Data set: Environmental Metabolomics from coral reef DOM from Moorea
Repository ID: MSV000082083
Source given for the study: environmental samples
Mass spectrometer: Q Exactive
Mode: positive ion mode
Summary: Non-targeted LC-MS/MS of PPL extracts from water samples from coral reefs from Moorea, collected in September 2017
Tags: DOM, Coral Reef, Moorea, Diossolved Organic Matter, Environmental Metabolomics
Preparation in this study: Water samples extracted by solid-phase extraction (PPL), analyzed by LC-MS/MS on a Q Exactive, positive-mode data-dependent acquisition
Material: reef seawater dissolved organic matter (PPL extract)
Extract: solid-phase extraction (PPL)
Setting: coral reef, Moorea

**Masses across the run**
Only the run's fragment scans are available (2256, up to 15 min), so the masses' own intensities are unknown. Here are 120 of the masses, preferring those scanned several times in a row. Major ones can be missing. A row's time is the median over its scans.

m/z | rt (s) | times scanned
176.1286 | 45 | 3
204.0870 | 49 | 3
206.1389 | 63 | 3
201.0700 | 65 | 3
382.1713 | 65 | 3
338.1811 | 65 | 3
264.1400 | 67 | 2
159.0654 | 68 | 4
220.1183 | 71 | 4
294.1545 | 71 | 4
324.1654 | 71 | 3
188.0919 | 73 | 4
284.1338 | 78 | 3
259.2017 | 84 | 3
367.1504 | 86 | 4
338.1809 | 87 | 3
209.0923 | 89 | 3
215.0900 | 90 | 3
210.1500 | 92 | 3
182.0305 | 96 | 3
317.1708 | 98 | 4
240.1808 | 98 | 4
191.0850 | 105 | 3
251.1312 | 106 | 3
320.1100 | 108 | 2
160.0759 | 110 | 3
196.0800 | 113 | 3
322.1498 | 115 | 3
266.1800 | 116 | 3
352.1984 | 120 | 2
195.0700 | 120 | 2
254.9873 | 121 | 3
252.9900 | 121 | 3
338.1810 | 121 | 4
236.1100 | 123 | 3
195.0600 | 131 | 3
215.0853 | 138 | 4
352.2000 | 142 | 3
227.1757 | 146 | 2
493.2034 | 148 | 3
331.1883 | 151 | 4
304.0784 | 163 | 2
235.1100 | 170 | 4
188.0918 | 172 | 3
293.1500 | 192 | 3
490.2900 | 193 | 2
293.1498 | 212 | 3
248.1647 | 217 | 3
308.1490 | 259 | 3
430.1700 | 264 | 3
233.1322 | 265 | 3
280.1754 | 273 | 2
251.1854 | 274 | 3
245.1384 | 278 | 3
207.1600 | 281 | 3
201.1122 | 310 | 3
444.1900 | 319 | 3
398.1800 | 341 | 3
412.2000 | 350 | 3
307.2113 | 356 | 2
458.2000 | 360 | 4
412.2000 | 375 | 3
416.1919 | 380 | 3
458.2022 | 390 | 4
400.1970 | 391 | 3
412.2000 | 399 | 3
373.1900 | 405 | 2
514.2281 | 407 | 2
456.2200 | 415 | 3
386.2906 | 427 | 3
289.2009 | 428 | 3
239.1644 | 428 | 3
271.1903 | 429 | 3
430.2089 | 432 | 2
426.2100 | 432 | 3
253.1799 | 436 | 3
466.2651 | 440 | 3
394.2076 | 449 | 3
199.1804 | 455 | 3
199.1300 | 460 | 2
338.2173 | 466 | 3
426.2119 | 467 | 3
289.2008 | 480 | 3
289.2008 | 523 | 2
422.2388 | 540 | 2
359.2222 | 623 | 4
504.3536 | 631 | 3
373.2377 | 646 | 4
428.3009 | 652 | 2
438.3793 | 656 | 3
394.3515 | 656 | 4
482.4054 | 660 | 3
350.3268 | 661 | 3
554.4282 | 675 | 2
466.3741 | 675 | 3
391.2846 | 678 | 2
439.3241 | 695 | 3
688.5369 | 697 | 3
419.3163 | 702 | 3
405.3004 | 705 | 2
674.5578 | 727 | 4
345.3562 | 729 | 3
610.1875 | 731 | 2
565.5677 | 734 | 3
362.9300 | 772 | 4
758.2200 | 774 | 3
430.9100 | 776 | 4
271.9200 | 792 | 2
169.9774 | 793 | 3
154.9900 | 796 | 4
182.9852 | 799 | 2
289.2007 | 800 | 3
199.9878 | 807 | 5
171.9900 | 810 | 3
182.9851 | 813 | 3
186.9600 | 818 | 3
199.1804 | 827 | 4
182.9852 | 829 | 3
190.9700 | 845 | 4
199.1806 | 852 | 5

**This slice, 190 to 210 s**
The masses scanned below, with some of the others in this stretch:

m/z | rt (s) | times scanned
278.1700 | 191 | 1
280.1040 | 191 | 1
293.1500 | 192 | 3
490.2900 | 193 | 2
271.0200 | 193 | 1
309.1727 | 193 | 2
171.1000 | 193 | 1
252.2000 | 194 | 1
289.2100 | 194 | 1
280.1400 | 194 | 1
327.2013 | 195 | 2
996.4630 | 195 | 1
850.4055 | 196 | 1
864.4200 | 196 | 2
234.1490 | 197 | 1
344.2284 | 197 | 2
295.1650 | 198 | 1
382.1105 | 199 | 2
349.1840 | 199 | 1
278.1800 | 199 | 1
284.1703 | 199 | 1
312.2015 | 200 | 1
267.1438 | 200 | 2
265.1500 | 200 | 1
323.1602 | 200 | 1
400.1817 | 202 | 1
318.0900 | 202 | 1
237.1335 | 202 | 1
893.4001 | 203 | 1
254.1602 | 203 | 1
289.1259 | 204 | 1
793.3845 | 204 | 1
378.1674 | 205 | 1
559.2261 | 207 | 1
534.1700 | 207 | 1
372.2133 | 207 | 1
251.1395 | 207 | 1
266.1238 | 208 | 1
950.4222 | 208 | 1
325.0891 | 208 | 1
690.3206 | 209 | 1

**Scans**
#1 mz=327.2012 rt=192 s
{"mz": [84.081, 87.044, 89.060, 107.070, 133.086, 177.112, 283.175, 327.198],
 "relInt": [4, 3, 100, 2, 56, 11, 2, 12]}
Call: Best structure, with high confidence: heptaethylene glycol, OCCOCCOCCOCCOCCOCCOCCO (C14H30O8, [M+H]+).
Fragment ions:
- 89.060 = C4H9O2+ (*CCOCCO)
- 133.086 = C6H13O3+ (*CCOCCOCCO)
- 177.112 = C8H17O4+ (*CCOCCOCCOCCO)
- 327.198 = C14H31O8+ (precursor)
Possible structures for C14H30O8 [M+H]+ (probability):
- heptaethylene glycol, OCCOCCOCCOCCOCCOCCOCCO 97%
- other 3%

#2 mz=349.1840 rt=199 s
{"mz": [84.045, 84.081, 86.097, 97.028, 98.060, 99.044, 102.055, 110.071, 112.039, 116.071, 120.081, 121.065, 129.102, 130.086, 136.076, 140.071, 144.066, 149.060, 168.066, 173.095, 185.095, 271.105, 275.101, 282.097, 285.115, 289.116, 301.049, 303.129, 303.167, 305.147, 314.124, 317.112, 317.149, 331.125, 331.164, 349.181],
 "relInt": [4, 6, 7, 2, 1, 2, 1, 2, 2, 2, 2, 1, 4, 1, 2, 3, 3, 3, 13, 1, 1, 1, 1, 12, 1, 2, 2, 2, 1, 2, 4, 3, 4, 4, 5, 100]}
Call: Elutes with scan 1, and the two masses fit one molecule, C14H30O8, as [M+H]+ there and [M+Na]+ here. Going by this scan only: Small ions: 168.066 C8H10NO3+, 144.066 C6H10NO3+, 140.071 C7H10NO2+, 136.076 C8H10NO+, 129.102 C6H13N2O+, 120.081 C8H10N+, 116.071 C5H10NO2+, 112.039 C5H6NO2+, 110.071 C5H8N3+, 102.055 C4H8NO2+, 99.044 C5H7O2+, 97.028 C5H5O2+, 86.097 C5H12N+, 84.081 C5H10N+, 84.045 C4H6NO+. Possible markers: 120.081 (phenylalanine immonium), 110.071 (histidine immonium), 86.097 (leucine or isoleucine immonium). Formula: undetermined. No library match.

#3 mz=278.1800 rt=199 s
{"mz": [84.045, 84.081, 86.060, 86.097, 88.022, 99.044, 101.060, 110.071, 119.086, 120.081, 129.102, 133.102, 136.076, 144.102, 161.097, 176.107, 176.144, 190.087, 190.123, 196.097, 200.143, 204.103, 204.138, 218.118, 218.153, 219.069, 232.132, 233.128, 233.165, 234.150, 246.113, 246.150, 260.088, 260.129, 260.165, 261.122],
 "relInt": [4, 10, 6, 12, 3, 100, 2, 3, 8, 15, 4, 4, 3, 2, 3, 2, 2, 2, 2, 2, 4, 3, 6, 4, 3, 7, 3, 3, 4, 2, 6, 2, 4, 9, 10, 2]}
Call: Small ions: 86.097 C5H12N+, 86.060 C4H8NO+, 84.081 C5H10N+. Formula: undetermined. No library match.

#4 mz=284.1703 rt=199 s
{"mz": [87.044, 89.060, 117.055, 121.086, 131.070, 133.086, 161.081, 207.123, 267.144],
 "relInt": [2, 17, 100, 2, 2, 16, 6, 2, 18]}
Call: [M+NH4]+ of C11H22O7; best candidate, uncertain: COC(=O)COCCOCCOCCOCCO.
Fragment ions:
- 89.060 = C4H9O2+ loss of C7H17NO5
- 117.055 = C5H9O3+
- 133.086 = C6H13O3+ loss of C5H13NO4
- 267.144 = C11H23O7+ loss of NH3
Possible structures for C11H22O7 [M+NH4]+ (probability):
- COC(=O)COCCOCCOCCOCCO 69%
- other 31%

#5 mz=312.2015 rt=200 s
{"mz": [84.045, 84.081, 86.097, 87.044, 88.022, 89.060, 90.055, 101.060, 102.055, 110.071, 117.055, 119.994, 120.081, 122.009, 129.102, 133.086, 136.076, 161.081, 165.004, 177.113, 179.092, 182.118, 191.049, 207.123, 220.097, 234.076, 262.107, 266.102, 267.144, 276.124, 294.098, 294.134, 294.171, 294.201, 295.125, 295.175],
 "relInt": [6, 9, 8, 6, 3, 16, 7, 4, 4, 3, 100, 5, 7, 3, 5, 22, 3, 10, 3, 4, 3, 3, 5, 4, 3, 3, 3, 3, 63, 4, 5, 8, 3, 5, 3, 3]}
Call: C13H30NO7+; most likely C13H26O7 as [M+NH4]+. No structure assigned.
Fragment ions:
- 87.044 = C4H7O2+
- 89.060 = C4H9O2+
- 117.055 = C5H9O3+
- 133.086 = C6H13O3+ loss of C7H17NO4
- 161.081 = C7H13O4+
- 207.123 = C9H19O5+ loss of C4H11NO2
- 267.144 = C11H23O7+ loss of C2H7N

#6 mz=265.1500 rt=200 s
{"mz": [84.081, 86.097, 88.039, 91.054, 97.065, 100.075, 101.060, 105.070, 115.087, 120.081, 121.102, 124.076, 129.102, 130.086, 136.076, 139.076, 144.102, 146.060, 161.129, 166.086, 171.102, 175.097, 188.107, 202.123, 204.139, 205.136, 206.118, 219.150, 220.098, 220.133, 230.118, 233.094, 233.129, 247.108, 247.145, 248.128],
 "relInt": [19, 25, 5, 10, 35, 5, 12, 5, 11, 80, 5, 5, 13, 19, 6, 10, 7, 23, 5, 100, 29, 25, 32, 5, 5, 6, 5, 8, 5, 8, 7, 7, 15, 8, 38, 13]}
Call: Small ions: 130.086 C6H12NO2+, 129.102 C6H13N2O+, 120.081 C8H10N+, 115.087 C5H11N2O+, 86.097 C5H12N+, 84.081 C5H10N+. Possible markers: 120.081 (phenylalanine immonium), 86.097 (leucine or isoleucine immonium), 84.081 (lysine or pipecolate immonium). Formula: undetermined. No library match.

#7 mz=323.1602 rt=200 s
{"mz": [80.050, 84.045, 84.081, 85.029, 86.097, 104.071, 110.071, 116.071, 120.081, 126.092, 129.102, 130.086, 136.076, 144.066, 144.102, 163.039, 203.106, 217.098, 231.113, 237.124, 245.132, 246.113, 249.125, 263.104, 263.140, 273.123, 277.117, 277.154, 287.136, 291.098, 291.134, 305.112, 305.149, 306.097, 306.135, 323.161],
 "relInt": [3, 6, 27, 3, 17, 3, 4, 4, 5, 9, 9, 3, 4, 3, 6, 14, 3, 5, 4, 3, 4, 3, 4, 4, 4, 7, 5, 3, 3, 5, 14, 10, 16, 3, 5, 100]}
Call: C16H23N2O5+; most likely C16H22N2O5 as [M+H]+. No structure assigned.
Fragment ions:
- 80.050 = C5H6N+
- 84.045 = C4H6NO+
- 84.081 = C5H10N+
- 85.029 = C4H5O2+
- 86.097 = C5H12N+
- 104.071 = C4H10NO2+
- 116.071 = C5H10NO2+
- 120.081 = C8H10N+
- 126.092 = C7H12NO+ loss of C9H11NO4
- 129.102 = C6H13N2O+ loss of C10H10O4
- 130.086 = C6H12NO2+ loss of C10H11NO3
- 136.076 = C8H10NO+ loss of C8H13NO4
- 144.066 = C6H10NO3+ loss of C10H13NO2
- 144.102 = C7H14NO2+ loss of C9H9NO3
- 163.039 = C9H7O3+ loss of C7H16N2O2
- 203.106 = C13H15O2+ loss of C3H8N2O3
- 217.098 = C12H13N2O2+ loss of C4H10O3
- 231.113 = C13H15N2O2+ loss of C3H8O3
- 237.124 = C12H17N2O3+ loss of C4H6O2
- 246.113 = C14H16NO3+ loss of C2H7NO2
- 263.140 = C14H19N2O3+ loss of C2H4O2
- 273.123 = C15H17N2O3+
- 277.154 = C15H21N2O3+ loss of CH2O2
- 291.134 = C15H19N2O4+ loss of CH4O
- 305.149 = C16H21N2O4+ loss of H2O
- 306.135 = C16H20NO5+ loss of NH3
- 323.161 = C16H23N2O5+ (precursor)

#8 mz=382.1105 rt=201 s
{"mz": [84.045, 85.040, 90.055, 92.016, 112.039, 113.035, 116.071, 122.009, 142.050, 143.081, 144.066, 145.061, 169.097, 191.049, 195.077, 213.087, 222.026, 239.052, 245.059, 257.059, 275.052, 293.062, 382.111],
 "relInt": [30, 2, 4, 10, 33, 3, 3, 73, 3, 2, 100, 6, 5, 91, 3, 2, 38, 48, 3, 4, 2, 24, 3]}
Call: C13H24N3O6S2+; most likely C13H23N3O6S2 as [M+H]+. No structure assigned.
Fragment ions:
- 84.045 = C4H6NO+
- 90.055 = C3H8NO2+
- 92.016 = C2H6NOS+
- 112.039 = C5H6NO2+
- 144.066 = C6H10NO3+
- 145.061 = C5H9N2O3+
- 169.097 = C8H13N2O2+
- 191.049 = C6H11N2O3S+ loss of C7H13NO3S
- 222.026 = C7H12NO3S2+ loss of C6H12N2O3
- 239.052 = C7H15N2O3S2+ loss of C6H9NO3
- 257.059 = C10H13N2O4S+
- 293.062 = C10H17N2O4S2+ loss of C3H7NO2
- 382.111 = C13H24N3O6S2+ (precursor)

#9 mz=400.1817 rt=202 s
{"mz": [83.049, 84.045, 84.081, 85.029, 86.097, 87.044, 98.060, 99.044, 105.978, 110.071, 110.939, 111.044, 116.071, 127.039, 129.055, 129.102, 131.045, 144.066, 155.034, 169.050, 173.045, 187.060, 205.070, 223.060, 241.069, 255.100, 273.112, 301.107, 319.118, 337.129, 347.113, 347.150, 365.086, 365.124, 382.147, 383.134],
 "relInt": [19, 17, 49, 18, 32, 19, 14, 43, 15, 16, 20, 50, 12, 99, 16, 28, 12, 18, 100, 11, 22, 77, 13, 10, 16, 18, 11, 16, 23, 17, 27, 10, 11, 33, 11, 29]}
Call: Tentative composition C15H30NO11+. This scan alone may not settle the call.
Fragment ions:
- 83.049 = C5H7O+
- 85.029 = C4H5O2+
- 87.044 = C4H7O2+
- 99.044 = C5H7O2+
- 111.044 = C6H7O2+
- 127.039 = C6H7O3+
- 129.055 = C6H9O3+
- 155.034 = C7H7O4+
- 169.050 = C8H9O4+
- 173.045 = C7H9O5+
- 187.060 = C8H11O5+
- 205.070 = C8H13O6+ loss of C7H17NO5

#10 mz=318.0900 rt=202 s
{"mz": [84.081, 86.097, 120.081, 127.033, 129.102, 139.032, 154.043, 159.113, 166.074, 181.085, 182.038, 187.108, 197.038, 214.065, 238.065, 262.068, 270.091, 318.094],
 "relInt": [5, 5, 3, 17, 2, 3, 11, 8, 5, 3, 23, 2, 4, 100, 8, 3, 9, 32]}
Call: Small ions: 86.097 C5H12N+. Ranked ion formulas (unconfirmed): C15H16N3O3S+ 0.12. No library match.

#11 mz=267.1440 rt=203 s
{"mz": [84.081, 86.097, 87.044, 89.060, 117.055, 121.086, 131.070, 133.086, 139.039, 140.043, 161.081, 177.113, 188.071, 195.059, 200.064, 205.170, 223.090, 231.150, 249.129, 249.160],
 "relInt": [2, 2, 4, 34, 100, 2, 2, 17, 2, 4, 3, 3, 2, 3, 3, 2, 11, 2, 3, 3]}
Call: Elutes with scan 4, and together they fit one molecule, C11H22O7, as [M+NH4]+ there and [M+H]+ here. So this ion is probably C11H23O7+.
Fragment ions:
- 87.044 = C4H7O2+ loss of C7H16O5
- 89.060 = C4H9O2+ loss of C7H14O5
- 117.055 = C5H9O3+ loss of C6H14O4
- 133.086 = C6H13O3+ loss of C5H10O4
Possible structures for C11H22O7 [M+H]+ (probability):
- COC(=O)COCCOCCOCCOCCO 22%
- other 78%

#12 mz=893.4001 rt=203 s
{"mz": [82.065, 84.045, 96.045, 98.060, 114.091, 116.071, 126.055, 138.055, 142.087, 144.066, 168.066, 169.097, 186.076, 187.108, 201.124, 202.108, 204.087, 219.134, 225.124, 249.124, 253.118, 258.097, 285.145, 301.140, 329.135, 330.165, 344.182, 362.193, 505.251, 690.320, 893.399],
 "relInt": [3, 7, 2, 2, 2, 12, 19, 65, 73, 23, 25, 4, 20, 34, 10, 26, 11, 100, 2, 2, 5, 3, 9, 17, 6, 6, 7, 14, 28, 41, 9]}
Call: Mass differences fit C8H13NO5 to 690.320. Small ions: 168.066 C8H10NO3+, 144.066 C6H10NO3+, 142.087 C7H12NO2+, 138.055 C7H8NO2+, 126.055 C6H8NO2+, 116.071 C5H10NO2+, 84.045 C4H6NO+. Formula: undetermined. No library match.

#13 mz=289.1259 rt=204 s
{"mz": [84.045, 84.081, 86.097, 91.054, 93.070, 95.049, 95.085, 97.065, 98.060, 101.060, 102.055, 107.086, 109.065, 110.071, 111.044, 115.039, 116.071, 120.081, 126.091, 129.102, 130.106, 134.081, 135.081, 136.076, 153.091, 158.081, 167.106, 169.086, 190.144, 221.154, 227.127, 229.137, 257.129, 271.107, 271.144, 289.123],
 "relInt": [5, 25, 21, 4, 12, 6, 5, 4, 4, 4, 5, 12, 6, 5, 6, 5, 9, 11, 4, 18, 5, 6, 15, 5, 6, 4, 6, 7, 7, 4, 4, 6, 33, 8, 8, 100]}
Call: Elutes with scan 4, and the two masses fit one molecule, C11H22O7, as [M+NH4]+ there and [M+Na]+ here. Going by this scan only: Small ions: 153.091 C9H13O2+, 136.076 C8H10NO+, 135.081 C9H11O+, 134.081 C5H12NO3+, 129.102 C6H13N2O+, 126.091 C7H12NO+, 120.081 C8H10N+, 116.071 C5H10NO2+, 111.044 C6H7O2+, 110.071 C5H8N3+, 109.065 C7H9O+, 107.086 C8H11+, 102.055 C4H8NO2+, 101.060 C5H9O2+, 98.060 C5H8NO+, 97.065 C6H9O+, 95.085 C7H11+, 95.049 C6H7O+, 93.070 C7H9+, 91.054 C7H7+, 86.097 C5H12N+, 84.081 C5H10N+, 84.045 C4H6NO+. Possible markers: 120.081 (phenylalanine immonium), 110.071 (histidine immonium), 86.097 (leucine or isoleucine immonium). Formula: undetermined. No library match.

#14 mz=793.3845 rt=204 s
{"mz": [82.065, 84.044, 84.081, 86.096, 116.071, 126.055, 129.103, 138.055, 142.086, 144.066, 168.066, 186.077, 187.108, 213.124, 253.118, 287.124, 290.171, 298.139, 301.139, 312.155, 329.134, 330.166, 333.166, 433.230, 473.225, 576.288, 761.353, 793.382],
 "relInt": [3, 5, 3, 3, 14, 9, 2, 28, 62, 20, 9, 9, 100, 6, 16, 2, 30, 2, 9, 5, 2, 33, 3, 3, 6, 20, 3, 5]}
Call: C33H57N6O16+; most likely C33H56N6O16 as [M+H]+. No structure assigned.
Fragment ions:
- 84.044 = C4H6NO+
- 116.071 = C5H10NO2+
- 126.055 = C6H8NO2+
- 138.055 = C7H8NO2+
- 142.086 = C7H12NO2+
- 144.066 = C6H10NO3+
- 168.066 = C8H10NO3+
- 187.108 = C8H15N2O3+
- 213.124 = C10H17N2O3+
- 253.118 = C12H17N2O4+
- 290.171 = C12H24N3O5+
- 301.139 = C13H21N2O6+
- 312.155 = C14H22N3O5+
- 330.166 = C14H24N3O6+
- 793.382 = C33H57N6O16+ (precursor)
Possible structures for C33H56N6O16 [M+H]+ (probability):
- COC(=O)C(N)CCCC(NC(=O)CCC(NC(=O)C(C)NC(=O)C(C)OC1C(O)C(CO)OC(OC)C1NC(C)=O)C(=O)OC)C(=O)NC(C)C(=O)OC (in silico) 11%
- other 89%

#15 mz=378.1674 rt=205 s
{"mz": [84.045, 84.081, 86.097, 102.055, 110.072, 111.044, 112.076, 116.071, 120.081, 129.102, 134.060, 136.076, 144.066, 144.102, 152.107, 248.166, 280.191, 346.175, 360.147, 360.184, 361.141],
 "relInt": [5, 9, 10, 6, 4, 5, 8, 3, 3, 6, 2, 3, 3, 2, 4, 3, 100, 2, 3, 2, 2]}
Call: Mass differences fit H3PO4 to 280.191. Small ions: 129.102 C6H13N2O+, 112.076 C6H10NO+, 102.055 C4H8NO2+, 86.097 C5H12N+, 84.081 C5H10N+, 84.045 C4H6NO+. Formula: undetermined. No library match.

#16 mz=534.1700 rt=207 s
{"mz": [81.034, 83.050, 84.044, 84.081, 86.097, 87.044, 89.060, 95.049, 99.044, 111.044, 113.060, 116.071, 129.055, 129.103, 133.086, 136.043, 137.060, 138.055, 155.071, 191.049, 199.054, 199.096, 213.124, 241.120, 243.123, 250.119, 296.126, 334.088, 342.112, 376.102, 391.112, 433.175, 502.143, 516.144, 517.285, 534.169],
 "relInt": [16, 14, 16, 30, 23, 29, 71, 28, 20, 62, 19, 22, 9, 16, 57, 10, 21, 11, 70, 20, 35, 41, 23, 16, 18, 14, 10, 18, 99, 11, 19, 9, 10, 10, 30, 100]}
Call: Small ions: 155.071 C8H11O3+, 138.055 C7H8NO2+, 137.060 C8H9O2+, 133.086 C6H13O3+, 129.103 C6H13N2O+, 129.055 C6H9O3+, 116.071 C5H10NO2+, 113.060 C6H9O2+, 111.044 C6H7O2+, 99.044 C5H7O2+, 95.049 C6H7O+, 89.060 C4H9O2+, 87.044 C4H7O2+, 86.097 C5H12N+, 84.081 C5H10N+, 84.044 C4H6NO+, 83.050 C5H7O+, 81.034 C5H5O+. Possible markers: 133.086 (polyethylene glycol unit), 89.060 (polyethylene glycol unit), 86.097 (leucine or isoleucine immonium). Formula: undetermined. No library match.

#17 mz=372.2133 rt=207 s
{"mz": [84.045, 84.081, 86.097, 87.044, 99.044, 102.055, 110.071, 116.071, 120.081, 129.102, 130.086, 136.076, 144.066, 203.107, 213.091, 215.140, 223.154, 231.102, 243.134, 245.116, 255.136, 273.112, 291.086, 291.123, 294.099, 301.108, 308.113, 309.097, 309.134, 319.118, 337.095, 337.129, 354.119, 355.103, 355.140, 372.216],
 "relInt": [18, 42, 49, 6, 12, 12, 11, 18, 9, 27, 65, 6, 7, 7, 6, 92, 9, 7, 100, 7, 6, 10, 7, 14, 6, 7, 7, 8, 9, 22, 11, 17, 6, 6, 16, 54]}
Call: Small ions: 144.066 C6H10NO3+, 136.076 C8H10NO+, 130.086 C6H12NO2+, 129.102 C6H13N2O+, 120.081 C8H10N+, 116.071 C5H10NO2+, 110.071 C5H8N3+, 102.055 C4H8NO2+, 99.044 C5H7O2+, 87.044 C4H7O2+, 86.097 C5H12N+, 84.081 C5H10N+, 84.045 C4H6NO+. Possible markers: 86.097 (leucine or isoleucine immonium), 84.081 (lysine or pipecolate immonium), 84.045 (glutamate or glutamine fragment). Ranked ion formulas (unconfirmed): C17H30N3O6+ 0.33. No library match.

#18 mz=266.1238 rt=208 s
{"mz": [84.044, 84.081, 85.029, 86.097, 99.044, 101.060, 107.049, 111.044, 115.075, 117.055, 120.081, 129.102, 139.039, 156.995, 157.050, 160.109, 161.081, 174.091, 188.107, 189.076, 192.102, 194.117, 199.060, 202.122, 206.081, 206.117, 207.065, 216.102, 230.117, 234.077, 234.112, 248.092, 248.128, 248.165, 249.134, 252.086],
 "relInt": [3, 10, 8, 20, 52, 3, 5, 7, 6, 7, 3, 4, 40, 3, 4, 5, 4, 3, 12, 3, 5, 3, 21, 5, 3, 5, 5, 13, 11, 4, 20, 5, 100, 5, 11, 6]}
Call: Tentative composition C10H20NO7+.

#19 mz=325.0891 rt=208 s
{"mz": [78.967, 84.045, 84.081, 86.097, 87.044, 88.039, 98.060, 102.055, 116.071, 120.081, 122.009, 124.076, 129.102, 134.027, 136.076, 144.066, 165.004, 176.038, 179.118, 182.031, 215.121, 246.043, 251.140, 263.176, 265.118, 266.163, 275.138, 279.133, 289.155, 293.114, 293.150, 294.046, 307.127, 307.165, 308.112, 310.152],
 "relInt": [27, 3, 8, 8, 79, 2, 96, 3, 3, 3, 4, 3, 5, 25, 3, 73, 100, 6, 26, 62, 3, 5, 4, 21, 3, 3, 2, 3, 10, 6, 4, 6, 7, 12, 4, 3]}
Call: Tentative composition C11H21N2O5S2+.
Fragment ions:
- 78.967 = CH3S2+
- 84.081 = C5H10N+
- 86.097 = C5H12N+
- 87.044 = C4H7O2+
- 98.060 = C5H8NO+
- 122.009 = C3H8NS2+
- 129.102 = C6H13N2O+ loss of C5H8O4S2
- 134.027 = C4H8NO2S+ loss of C7H13NO3S
- 144.066 = C6H10NO3+ loss of C5H11NO2S2
- 165.004 = C5H9O2S2+ loss of C6H12N2O3
- 176.038 = C6H10NO3S+ loss of C5H11NO2S
- 179.118 = C10H15N2O+
- 182.031 = C5H12NO2S2+ loss of C6H9NO3
- 246.043 = C9H12NO5S+
- 294.046 = C10H16NO5S2+ loss of CH5N

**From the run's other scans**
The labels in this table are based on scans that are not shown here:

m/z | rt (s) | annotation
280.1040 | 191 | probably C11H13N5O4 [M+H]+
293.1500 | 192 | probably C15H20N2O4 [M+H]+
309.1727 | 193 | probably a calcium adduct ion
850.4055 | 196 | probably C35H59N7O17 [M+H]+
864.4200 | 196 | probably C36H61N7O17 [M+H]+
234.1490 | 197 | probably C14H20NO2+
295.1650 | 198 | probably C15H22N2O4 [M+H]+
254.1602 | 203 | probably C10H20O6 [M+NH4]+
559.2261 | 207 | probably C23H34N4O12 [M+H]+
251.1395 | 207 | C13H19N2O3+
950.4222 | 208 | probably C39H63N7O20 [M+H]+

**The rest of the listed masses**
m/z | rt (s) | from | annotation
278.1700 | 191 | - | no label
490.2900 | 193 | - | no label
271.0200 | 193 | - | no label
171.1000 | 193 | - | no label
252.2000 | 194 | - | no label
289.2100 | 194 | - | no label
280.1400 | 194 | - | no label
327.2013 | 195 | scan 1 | heptaethylene glycol, C14H30O8 [M+H]+, usually a lab contaminant
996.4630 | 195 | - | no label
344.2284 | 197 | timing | probably [M+NH4]+ of the molecule that gives 327.2013 (heptaethylene glycol), usually a lab contaminant
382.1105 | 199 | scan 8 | probably C13H23N3O6S2 [M+H]+
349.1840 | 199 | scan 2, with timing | probably [M+Na]+ of the molecule that gives 327.2013 (heptaethylene glycol), usually a lab contaminant
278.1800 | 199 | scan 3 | no label
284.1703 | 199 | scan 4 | tentatively COC(=O)COCCOCCOCCOCCO, C11H22O7 [M+NH4]+, usually a lab contaminant
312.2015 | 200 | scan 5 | probably C13H26O7 [M+NH4]+, in a PEG-type series, so probably a contaminant
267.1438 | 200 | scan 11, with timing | probably [M+H]+ of the molecule that gives 284.1703 (tentatively COC(=O)COCCOCCOCCOCCO), usually a lab contaminant
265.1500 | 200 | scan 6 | no label
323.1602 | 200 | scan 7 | probably C16H22N2O5 [M+H]+
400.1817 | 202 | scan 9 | tentatively C15H30NO11+
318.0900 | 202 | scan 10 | no label
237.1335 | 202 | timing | probably [M+H]+ of the molecule that gives 254.1602 (C10H20O6)
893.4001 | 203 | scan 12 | no label
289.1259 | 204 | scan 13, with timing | probably [M+Na]+ of the molecule that gives 284.1703 (tentatively COC(=O)COCCOCCOCCOCCO), usually a lab contaminant
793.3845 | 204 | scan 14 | probably C33H56N6O16 [M+H]+
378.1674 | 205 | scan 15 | no label
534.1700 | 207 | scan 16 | no label
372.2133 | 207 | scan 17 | no label
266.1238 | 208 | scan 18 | tentatively C10H20NO7+
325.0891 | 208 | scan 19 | tentatively C11H21N2O5S2+
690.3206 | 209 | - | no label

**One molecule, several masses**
- At 195 s, 3 masses probably come from one molecule, heptaethylene glycol (C14H30O8), usually a lab contaminant: 327.2013 [M+H]+, 349.1840 [M+Na]+ and 344.2284 [M+NH4]+.
- At 199 s, 3 masses probably come from one molecule, tentatively COC(=O)COCCOCCOCCOCCO (C11H22O7), usually a lab contaminant: 284.1703 [M+NH4]+, 267.1438 [M+H]+ and 289.1259 [M+Na]+.
- At 203 s, 2 masses probably come from one molecule, C10H20O6: 254.1602 [M+NH4]+ and 237.1335 [M+H]+.